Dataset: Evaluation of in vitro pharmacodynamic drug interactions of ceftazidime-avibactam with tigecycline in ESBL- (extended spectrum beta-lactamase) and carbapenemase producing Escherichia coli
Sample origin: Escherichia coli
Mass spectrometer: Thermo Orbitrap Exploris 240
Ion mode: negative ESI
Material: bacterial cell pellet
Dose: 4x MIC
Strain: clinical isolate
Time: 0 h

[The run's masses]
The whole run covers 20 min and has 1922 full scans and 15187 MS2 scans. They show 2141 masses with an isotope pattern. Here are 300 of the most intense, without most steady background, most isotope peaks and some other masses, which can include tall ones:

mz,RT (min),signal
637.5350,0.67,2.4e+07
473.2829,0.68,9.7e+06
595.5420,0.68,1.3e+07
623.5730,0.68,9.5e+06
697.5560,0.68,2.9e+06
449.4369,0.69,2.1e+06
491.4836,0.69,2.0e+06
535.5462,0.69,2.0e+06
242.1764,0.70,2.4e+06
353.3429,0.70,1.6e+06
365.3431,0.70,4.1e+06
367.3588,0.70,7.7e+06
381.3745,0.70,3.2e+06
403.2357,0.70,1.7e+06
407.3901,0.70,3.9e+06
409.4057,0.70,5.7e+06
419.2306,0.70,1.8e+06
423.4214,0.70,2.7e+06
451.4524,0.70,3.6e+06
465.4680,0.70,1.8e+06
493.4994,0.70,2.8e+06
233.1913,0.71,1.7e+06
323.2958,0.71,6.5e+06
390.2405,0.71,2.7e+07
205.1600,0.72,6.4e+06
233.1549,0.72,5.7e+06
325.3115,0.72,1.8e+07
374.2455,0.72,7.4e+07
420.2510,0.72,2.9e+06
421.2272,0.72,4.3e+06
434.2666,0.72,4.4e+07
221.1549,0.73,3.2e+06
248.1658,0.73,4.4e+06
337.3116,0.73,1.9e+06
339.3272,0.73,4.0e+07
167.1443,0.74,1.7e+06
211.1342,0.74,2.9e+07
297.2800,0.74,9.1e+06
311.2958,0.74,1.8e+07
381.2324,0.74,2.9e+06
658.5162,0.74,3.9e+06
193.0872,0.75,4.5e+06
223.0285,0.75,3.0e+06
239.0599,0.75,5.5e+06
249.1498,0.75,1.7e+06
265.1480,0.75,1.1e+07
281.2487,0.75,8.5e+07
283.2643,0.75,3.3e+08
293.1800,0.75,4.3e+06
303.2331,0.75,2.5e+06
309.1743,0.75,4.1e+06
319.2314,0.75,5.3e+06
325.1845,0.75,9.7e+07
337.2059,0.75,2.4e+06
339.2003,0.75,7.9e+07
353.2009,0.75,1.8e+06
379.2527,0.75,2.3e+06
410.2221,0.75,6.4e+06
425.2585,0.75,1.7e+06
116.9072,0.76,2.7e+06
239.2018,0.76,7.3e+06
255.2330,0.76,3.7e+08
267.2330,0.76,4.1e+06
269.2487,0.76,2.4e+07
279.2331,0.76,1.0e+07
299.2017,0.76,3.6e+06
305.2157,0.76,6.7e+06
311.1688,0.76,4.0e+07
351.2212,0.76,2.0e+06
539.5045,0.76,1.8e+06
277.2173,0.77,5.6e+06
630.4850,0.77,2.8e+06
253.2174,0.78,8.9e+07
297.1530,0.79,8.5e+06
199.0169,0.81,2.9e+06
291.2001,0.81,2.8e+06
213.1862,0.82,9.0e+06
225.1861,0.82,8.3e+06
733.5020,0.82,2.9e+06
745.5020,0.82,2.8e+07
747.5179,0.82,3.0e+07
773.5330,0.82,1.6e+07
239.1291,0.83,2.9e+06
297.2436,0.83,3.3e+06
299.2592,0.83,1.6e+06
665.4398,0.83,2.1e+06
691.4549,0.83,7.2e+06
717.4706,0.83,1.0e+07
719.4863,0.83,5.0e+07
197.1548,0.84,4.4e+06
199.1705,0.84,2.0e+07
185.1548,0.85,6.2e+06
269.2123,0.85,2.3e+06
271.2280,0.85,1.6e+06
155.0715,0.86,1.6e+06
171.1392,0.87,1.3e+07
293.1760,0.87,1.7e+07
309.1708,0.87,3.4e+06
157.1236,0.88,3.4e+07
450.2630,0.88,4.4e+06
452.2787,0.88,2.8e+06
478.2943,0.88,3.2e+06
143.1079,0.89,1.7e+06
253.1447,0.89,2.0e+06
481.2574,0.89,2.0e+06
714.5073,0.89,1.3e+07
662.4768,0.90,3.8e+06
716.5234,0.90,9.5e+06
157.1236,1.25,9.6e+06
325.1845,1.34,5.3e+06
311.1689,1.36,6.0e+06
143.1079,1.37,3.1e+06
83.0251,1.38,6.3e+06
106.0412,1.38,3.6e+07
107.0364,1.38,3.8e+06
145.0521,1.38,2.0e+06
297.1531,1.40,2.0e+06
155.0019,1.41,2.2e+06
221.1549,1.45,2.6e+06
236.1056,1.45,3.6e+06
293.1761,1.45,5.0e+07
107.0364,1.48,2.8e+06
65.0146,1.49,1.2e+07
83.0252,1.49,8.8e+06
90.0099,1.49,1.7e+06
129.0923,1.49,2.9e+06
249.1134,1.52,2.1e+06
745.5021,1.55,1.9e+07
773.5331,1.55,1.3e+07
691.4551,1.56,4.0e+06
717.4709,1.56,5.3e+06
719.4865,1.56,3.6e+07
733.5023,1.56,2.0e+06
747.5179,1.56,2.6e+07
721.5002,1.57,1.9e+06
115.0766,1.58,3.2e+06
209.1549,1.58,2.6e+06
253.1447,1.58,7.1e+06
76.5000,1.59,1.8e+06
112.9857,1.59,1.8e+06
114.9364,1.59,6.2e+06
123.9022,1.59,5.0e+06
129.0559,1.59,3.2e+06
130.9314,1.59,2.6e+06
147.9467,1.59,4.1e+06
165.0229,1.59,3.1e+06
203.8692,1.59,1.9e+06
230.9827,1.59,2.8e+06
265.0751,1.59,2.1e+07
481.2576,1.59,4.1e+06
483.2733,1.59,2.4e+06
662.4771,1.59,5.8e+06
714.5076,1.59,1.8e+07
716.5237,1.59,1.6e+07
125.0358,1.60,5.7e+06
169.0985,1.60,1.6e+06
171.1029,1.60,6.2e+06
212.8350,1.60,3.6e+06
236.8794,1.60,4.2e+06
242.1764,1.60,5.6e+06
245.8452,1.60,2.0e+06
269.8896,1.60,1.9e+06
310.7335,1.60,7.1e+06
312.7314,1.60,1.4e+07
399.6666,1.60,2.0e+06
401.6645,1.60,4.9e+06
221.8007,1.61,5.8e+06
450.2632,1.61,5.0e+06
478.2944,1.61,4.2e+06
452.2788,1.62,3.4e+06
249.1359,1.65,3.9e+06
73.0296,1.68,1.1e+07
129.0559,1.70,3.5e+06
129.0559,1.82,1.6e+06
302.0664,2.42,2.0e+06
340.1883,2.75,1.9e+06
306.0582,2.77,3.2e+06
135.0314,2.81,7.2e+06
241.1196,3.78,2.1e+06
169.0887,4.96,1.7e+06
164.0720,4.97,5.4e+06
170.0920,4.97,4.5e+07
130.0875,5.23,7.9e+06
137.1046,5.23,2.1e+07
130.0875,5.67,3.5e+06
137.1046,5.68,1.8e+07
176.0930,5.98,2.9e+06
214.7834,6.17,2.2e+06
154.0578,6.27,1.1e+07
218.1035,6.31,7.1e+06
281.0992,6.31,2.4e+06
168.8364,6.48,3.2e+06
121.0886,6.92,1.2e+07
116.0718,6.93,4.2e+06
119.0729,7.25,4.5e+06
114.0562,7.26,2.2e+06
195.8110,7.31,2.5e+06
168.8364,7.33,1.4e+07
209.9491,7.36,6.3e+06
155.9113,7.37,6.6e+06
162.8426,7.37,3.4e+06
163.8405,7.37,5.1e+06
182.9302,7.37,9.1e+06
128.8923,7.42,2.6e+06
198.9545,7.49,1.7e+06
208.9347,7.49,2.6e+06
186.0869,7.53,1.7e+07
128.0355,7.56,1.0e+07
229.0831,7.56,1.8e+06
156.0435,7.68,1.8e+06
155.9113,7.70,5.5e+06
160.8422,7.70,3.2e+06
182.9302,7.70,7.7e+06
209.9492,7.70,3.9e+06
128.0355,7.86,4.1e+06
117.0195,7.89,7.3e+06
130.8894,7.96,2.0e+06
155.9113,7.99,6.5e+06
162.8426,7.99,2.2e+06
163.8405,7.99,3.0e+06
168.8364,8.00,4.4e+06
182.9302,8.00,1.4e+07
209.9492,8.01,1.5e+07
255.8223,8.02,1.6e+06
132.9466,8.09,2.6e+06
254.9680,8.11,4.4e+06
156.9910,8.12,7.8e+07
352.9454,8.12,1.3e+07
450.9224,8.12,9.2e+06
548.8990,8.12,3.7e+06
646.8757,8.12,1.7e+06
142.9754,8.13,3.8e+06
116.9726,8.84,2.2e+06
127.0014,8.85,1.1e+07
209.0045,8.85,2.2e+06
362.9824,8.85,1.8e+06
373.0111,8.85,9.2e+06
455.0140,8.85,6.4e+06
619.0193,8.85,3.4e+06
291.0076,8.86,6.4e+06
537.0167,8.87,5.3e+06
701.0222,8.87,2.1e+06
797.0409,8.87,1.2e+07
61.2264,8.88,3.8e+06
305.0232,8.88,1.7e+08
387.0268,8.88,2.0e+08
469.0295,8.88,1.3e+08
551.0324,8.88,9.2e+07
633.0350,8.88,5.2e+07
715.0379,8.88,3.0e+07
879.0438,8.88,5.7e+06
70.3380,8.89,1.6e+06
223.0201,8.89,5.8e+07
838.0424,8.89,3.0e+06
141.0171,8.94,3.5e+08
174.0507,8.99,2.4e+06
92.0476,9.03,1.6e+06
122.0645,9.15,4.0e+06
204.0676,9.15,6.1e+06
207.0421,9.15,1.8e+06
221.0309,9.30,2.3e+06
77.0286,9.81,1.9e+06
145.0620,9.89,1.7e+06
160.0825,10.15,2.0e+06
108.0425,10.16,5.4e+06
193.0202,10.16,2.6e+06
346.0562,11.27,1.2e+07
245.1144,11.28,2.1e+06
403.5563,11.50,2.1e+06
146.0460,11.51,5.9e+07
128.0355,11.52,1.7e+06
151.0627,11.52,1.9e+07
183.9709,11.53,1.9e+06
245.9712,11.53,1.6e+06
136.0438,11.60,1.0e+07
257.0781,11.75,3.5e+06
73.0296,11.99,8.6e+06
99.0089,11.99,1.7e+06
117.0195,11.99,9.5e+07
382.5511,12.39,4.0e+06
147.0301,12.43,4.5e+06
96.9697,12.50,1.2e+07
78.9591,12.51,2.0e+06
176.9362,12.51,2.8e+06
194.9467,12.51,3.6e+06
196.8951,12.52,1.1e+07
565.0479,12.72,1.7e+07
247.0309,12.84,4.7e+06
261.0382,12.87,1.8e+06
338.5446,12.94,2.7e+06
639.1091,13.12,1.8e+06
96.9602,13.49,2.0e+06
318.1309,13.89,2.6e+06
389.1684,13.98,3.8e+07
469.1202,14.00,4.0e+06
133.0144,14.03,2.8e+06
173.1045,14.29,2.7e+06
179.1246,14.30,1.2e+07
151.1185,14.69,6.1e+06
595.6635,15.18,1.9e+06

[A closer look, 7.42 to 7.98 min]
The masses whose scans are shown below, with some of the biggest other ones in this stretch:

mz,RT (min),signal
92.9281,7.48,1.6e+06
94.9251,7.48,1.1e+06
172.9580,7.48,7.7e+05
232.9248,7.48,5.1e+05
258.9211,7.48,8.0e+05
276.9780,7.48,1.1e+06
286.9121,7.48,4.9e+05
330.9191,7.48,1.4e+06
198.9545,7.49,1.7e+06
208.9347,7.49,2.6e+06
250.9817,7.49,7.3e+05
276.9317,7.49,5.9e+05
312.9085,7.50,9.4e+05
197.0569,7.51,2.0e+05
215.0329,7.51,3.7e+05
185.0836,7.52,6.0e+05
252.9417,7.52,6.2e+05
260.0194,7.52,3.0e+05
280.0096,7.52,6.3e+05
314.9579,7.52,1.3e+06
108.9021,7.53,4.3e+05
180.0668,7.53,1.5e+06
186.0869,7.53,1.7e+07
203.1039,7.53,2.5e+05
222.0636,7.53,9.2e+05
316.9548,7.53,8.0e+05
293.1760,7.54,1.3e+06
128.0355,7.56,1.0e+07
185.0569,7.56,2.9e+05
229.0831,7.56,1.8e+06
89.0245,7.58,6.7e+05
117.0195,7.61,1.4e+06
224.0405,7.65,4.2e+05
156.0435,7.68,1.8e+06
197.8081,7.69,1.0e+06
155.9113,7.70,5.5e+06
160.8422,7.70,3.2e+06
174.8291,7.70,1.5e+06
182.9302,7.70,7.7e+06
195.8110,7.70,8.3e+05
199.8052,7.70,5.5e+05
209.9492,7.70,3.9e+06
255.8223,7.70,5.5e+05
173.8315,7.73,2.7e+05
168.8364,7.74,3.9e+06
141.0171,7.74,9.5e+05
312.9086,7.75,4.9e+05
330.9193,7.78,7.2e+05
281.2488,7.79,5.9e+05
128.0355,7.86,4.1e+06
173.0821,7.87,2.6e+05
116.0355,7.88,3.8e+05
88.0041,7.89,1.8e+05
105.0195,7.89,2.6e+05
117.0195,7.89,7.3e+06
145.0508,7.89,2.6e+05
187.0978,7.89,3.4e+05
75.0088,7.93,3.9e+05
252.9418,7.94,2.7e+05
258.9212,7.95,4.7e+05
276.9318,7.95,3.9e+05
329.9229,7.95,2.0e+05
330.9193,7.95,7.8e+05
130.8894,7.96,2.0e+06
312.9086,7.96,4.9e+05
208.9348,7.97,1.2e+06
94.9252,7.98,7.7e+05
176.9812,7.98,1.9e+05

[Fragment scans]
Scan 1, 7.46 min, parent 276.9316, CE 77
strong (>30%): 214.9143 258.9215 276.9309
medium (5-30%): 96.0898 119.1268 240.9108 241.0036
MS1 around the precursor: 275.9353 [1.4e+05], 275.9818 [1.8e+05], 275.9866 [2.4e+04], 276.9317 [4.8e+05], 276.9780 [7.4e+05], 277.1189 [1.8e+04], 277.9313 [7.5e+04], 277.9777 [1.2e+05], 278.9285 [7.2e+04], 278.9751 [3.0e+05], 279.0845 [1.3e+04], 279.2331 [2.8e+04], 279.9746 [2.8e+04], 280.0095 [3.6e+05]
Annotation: Neutral losses: H2O to 258.9215. The spectrum may be mixed.

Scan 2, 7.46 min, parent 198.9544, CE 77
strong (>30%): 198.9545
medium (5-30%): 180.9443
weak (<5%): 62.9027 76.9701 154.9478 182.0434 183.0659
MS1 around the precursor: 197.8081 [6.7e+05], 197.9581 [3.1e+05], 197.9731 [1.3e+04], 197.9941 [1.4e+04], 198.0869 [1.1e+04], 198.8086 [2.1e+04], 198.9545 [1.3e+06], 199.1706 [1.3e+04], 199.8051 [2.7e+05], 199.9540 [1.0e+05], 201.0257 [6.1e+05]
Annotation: Reads as inorganic or metal-containing ion.

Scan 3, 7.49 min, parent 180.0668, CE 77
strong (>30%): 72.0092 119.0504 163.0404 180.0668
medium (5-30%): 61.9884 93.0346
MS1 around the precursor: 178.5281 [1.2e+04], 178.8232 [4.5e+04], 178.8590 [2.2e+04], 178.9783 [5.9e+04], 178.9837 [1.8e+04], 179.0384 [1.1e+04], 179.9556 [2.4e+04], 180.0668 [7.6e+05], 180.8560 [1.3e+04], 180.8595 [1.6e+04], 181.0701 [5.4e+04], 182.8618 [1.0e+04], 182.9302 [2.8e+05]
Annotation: Ion formula C9H10NO3-; adduct and structure open. Class: Carboxylic acids and derivatives.
Fragment ions: 180.0668: precursor; 163.0404: C9H7O3- loss of NH3; 119.0504: C8H7O- loss of CH3NO2; 93.0346: C6H5O- loss of C3H5NO2; 72.0092: C2H2NO2-

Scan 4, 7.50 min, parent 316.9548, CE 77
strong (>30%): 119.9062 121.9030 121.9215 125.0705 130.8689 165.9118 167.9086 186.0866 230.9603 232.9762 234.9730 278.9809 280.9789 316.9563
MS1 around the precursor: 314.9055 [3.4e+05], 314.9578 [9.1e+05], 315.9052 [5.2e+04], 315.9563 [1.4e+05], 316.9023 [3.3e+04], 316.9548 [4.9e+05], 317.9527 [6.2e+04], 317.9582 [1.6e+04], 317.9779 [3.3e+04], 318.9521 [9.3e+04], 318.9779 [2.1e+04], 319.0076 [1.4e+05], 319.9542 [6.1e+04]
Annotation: Reads as inorganic or metal-containing ion.

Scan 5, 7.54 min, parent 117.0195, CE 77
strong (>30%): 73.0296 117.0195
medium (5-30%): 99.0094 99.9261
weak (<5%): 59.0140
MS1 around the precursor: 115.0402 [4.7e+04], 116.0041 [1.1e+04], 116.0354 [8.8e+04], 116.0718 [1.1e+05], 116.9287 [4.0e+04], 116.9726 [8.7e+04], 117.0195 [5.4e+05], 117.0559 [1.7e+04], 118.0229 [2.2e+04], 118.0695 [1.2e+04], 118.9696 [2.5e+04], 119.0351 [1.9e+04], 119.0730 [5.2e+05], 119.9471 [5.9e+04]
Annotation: C4H5O4-; most likely C4H6O4 as [M-H]-. No structure assigned.
Structure candidates for C4H6O4 [M-H]-, most likely first: Succinic acid, O=C(O)CCC(=O)O 0.37; other 0.63
Fragment ions: 117.0195: precursor; 99.0094: C4H3O3- loss of H2O; 73.0296: C3H5O2- loss of CO2

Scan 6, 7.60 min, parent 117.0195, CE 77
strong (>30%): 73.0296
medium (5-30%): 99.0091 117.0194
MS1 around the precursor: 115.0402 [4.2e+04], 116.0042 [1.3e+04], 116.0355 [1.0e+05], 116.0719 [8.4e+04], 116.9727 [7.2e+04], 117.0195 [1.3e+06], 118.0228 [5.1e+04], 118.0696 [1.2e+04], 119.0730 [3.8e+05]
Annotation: C4H5O4-; most likely C4H6O4 as [M-H]-. No structure assigned.
Structure candidates for C4H6O4 [M-H]-, most likely first: Succinic acid, O=C(O)CCC(=O)O 0.48; Methylmalonic acid, CC(C(=O)O)C(=O)O 0.06; other 0.46
Fragment ions: 117.0194: precursor; 99.0091: C4H3O3- loss of H2O; 73.0296: C3H5O2- loss of CO2

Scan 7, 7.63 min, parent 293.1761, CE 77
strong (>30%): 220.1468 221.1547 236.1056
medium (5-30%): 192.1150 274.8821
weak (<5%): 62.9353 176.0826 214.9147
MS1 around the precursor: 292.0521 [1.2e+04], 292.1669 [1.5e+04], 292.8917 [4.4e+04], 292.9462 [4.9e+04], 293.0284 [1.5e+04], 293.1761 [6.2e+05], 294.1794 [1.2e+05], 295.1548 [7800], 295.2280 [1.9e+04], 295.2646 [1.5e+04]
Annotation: Level 4: C17H25O4-.
Fragment ions: 236.1056: C13H16O4-•; 221.1547: C14H21O2- loss of C3H4O2; 220.1468: C14H20O2-•

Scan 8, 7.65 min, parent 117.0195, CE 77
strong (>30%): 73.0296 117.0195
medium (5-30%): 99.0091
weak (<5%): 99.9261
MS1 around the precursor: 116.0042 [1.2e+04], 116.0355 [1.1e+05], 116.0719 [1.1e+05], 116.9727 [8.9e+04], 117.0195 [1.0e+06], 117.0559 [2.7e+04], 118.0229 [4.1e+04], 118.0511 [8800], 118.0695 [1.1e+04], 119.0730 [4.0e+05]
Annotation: C4H5O4-; most likely C4H6O4 as [M-H]-. No structure assigned.
Structure candidates for C4H6O4 [M-H]-, most likely first: Succinic acid, O=C(O)CCC(=O)O 0.37; other 0.63
Fragment ions: 117.0195: precursor; 99.0091: C4H3O3- loss of H2O; 73.0296: C3H5O2- loss of CO2

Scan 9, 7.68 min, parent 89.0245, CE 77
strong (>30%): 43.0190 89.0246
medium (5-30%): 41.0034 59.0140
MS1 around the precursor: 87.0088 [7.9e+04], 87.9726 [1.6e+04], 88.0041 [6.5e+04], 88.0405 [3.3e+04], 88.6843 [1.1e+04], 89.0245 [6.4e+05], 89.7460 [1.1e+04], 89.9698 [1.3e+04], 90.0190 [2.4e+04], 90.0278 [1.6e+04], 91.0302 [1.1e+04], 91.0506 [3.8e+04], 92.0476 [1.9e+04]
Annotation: Ion formula C3H5O3-; adduct and structure open.
Fragment ions: 89.0246: precursor; 59.0140: C2H3O2- loss of CH2O; 43.0190: C2H3O- loss of CH2O2; 41.0034: C2HO- loss of CH4O2

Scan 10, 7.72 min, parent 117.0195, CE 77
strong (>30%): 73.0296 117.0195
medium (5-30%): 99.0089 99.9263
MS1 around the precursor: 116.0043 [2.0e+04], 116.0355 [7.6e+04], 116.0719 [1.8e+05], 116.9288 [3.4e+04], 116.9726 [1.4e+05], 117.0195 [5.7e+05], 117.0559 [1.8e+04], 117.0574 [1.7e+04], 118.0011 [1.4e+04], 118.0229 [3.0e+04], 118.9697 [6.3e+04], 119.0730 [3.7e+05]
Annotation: C4H5O4-; most likely C4H6O4 as [M-H]-. No structure assigned.
Structure candidates for C4H6O4 [M-H]-, most likely first: Succinic acid, O=C(O)CCC(=O)O 0.37; other 0.63
Fragment ions: 117.0195: precursor; 99.0089: C4H3O3- loss of H2O; 73.0296: C3H5O2- loss of CO2

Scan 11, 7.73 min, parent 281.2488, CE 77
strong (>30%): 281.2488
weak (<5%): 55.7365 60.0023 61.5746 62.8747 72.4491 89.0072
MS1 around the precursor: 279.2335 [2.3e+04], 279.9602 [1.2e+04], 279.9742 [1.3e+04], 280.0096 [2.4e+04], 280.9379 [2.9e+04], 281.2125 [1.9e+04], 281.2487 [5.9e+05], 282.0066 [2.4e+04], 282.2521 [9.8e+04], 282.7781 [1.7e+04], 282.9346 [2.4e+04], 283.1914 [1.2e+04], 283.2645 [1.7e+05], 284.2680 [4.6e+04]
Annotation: Ion formula C18H33O2-; adduct and structure open. This scan alone may not settle the call.

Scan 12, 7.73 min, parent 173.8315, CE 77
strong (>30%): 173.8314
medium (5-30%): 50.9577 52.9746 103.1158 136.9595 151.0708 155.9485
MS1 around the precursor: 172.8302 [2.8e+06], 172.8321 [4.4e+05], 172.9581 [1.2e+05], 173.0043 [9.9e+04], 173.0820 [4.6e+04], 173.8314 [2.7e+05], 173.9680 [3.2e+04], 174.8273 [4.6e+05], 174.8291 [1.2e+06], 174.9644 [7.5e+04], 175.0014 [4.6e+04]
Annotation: Reads as inorganic or metal-containing ion.

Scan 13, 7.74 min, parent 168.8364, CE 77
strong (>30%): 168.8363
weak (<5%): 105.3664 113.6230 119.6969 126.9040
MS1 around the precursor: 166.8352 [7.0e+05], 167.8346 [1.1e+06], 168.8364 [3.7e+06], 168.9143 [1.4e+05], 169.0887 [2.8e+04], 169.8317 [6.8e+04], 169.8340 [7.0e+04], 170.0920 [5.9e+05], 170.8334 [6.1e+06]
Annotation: Reads as inorganic or metal-containing ion. This scan alone may not settle the call.

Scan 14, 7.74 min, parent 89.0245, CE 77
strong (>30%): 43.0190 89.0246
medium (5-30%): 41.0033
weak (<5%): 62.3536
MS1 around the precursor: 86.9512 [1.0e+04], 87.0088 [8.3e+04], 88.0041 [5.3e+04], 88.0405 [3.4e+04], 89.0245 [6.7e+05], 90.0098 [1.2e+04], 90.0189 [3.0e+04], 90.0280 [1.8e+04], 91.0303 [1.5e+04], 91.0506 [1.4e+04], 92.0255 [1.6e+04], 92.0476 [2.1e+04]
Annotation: Ion formula C3H5O3-; adduct and structure open.
Fragment ions: 89.0246: precursor; 43.0190: C2H3O- loss of CH2O2; 41.0033: C2HO- loss of CH4O2

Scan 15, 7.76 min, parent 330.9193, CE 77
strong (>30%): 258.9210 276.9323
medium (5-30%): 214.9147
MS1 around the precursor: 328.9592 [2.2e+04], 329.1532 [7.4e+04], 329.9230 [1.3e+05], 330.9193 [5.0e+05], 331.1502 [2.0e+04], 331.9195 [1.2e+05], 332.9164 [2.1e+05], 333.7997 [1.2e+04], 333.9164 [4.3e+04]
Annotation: Reads as inorganic or metal-containing ion.

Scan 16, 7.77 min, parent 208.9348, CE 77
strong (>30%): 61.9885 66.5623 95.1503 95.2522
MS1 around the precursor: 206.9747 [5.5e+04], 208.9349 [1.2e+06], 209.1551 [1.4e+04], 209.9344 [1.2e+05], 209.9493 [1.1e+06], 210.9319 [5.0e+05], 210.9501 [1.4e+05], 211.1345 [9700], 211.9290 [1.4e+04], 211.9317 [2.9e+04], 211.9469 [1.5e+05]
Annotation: Best ion formula, uncertain: C5H3Cl2N2OS-. This scan alone may not settle the call. Some main peaks are unassigned, so the spectrum may be mixed.

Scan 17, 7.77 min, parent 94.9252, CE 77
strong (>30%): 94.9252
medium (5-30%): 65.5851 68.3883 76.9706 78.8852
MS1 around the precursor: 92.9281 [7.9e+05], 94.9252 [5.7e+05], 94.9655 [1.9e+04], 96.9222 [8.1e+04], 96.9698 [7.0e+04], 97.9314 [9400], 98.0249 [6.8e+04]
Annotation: Reads as inorganic or metal-containing ion. This scan alone may not settle the call.

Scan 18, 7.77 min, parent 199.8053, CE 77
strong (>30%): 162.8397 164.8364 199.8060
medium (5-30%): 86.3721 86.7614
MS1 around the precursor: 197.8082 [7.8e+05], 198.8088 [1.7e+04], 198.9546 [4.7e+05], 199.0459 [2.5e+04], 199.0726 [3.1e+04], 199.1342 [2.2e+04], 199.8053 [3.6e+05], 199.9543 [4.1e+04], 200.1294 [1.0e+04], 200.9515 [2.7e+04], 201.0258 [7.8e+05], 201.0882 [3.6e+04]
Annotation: Reads as inorganic or metal-containing ion. This scan alone may not settle the call.

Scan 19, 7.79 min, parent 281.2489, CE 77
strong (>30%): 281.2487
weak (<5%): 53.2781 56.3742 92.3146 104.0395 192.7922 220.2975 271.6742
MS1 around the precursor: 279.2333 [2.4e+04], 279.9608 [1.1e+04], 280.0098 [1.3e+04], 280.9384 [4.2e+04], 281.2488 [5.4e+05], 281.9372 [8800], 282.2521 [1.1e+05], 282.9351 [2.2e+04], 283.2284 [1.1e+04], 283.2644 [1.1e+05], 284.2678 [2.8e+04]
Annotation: Ion formula C18H33O2-; adduct and structure open. This scan alone may not settle the call.

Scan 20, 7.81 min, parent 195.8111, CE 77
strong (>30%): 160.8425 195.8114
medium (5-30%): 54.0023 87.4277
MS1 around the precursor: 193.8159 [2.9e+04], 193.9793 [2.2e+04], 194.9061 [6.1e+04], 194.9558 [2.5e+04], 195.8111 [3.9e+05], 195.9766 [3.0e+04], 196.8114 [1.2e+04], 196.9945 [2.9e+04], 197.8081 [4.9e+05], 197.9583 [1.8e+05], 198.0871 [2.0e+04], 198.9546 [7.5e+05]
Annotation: Reads as inorganic or metal-containing ion. This scan alone may not settle the call.

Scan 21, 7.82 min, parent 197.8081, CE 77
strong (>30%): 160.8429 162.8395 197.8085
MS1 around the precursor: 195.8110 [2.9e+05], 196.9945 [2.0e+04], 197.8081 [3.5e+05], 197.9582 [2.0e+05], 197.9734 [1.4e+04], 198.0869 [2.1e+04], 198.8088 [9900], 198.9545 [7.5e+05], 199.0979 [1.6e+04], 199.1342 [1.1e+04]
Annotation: Reads as inorganic or metal-containing ion. This scan alone may not settle the call.

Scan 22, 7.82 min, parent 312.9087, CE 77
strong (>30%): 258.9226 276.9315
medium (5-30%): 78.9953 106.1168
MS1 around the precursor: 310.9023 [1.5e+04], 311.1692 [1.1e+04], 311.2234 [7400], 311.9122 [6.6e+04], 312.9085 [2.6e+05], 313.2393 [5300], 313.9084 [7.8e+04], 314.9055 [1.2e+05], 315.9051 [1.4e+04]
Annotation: Reads as inorganic or metal-containing ion.

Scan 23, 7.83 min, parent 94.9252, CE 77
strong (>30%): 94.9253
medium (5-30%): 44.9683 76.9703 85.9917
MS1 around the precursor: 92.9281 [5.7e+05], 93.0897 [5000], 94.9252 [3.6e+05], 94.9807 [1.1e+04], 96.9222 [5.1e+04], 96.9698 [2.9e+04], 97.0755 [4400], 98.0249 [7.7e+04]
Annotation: Reads as inorganic or metal-containing ion. This scan alone may not settle the call.

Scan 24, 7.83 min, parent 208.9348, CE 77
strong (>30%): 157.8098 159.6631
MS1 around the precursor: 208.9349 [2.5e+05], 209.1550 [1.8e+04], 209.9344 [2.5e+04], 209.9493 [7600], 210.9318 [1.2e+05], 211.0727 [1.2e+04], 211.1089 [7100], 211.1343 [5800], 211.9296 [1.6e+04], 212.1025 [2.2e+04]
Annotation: Reads as inorganic or metal-containing ion. This scan alone may not settle the call.

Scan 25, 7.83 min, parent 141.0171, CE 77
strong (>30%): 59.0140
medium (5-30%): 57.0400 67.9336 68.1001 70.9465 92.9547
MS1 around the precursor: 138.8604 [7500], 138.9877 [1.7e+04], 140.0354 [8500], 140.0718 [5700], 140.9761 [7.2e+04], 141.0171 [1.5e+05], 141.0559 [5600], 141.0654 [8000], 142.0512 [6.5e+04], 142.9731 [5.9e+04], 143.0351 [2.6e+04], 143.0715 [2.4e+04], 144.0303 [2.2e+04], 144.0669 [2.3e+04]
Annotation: Best ion formula, uncertain: C4H6NaO4-. Another ion of the same compound would help confirm this.
Fragment ions: 59.0140: C2H3O2- loss of C2H3NaO2

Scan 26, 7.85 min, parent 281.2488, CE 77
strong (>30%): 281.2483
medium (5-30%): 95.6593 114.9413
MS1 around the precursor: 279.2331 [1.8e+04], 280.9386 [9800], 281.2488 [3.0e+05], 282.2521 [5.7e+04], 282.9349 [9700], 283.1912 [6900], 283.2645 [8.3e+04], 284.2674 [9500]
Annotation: Ion formula C18H33O2-; adduct and structure open. This scan alone may not settle the call.

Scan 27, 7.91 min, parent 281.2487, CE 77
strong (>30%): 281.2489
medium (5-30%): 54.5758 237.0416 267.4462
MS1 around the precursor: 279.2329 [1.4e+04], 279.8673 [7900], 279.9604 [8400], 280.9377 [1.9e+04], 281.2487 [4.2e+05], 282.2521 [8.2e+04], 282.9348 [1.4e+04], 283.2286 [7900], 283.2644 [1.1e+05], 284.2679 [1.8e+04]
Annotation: Ion formula C18H33O2-; adduct and structure open. This scan alone may not settle the call.

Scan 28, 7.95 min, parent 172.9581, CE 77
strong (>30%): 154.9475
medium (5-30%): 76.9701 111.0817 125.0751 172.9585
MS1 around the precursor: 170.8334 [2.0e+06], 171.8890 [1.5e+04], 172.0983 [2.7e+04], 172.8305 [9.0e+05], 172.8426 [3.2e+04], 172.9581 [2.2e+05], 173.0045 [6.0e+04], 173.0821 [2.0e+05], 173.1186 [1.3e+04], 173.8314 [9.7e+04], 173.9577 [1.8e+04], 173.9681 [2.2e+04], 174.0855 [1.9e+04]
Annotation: Reads as inorganic or metal-containing ion. The spectrum may be mixed.

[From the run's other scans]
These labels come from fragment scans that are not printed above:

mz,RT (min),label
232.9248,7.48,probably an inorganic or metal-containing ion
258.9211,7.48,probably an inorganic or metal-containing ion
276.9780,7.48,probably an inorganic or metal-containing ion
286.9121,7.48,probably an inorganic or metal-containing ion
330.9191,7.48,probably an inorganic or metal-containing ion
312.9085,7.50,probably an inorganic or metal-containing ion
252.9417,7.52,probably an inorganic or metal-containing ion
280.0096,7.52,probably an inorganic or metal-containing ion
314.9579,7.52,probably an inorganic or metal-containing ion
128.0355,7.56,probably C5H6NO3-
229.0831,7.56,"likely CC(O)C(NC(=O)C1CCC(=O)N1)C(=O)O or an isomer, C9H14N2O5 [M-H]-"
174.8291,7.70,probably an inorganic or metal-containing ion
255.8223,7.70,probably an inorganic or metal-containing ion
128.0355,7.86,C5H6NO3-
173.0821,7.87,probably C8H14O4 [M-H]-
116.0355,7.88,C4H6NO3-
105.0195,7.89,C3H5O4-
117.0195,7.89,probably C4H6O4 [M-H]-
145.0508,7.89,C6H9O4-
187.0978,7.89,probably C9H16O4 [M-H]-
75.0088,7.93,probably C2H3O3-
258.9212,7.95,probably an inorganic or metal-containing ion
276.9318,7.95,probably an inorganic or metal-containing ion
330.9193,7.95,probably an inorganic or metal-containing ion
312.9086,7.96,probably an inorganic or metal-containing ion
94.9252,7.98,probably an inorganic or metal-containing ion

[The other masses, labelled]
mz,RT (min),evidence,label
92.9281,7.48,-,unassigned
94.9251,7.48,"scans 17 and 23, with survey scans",probably an isotope peak of 92.9281
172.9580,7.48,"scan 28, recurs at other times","probably an inorganic or metal-containing ion (perhaps background, or a peak's tail)"
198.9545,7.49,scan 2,probably an inorganic or metal-containing ion
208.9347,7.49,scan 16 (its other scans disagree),tentatively C5H3Cl2N2OS- (the spectrum may be mixed)
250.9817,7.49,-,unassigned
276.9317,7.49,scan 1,unassigned
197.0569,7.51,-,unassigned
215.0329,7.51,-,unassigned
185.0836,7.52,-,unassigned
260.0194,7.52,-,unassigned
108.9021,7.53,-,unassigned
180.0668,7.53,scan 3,C9H10NO3-
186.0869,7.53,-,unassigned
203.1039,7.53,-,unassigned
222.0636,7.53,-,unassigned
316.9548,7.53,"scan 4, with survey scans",probably an isotope peak of 314.9579
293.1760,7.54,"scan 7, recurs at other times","C17H25O4- (perhaps background, or a peak's tail)"
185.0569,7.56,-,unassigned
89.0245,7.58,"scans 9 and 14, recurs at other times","C3H5O3- (perhaps background, or a peak's tail)"
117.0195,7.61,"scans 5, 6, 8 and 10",probably C4H6O4 [M-H]-
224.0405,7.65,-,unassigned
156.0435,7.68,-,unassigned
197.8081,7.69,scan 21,probably an inorganic or metal-containing ion
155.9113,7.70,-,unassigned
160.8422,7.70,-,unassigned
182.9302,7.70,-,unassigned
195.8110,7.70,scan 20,probably an inorganic or metal-containing ion
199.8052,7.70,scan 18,probably an inorganic or metal-containing ion
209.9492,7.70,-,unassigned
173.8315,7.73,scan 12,probably an inorganic or metal-containing ion
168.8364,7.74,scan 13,probably an inorganic or metal-containing ion
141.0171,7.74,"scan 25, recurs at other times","tentatively C4H6NaO4- (perhaps background, or a peak's tail)"
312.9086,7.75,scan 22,probably an inorganic or metal-containing ion
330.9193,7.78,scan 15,probably an inorganic or metal-containing ion
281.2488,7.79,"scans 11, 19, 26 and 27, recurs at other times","probably C18H33O2- (perhaps background, or a peak's tail)"
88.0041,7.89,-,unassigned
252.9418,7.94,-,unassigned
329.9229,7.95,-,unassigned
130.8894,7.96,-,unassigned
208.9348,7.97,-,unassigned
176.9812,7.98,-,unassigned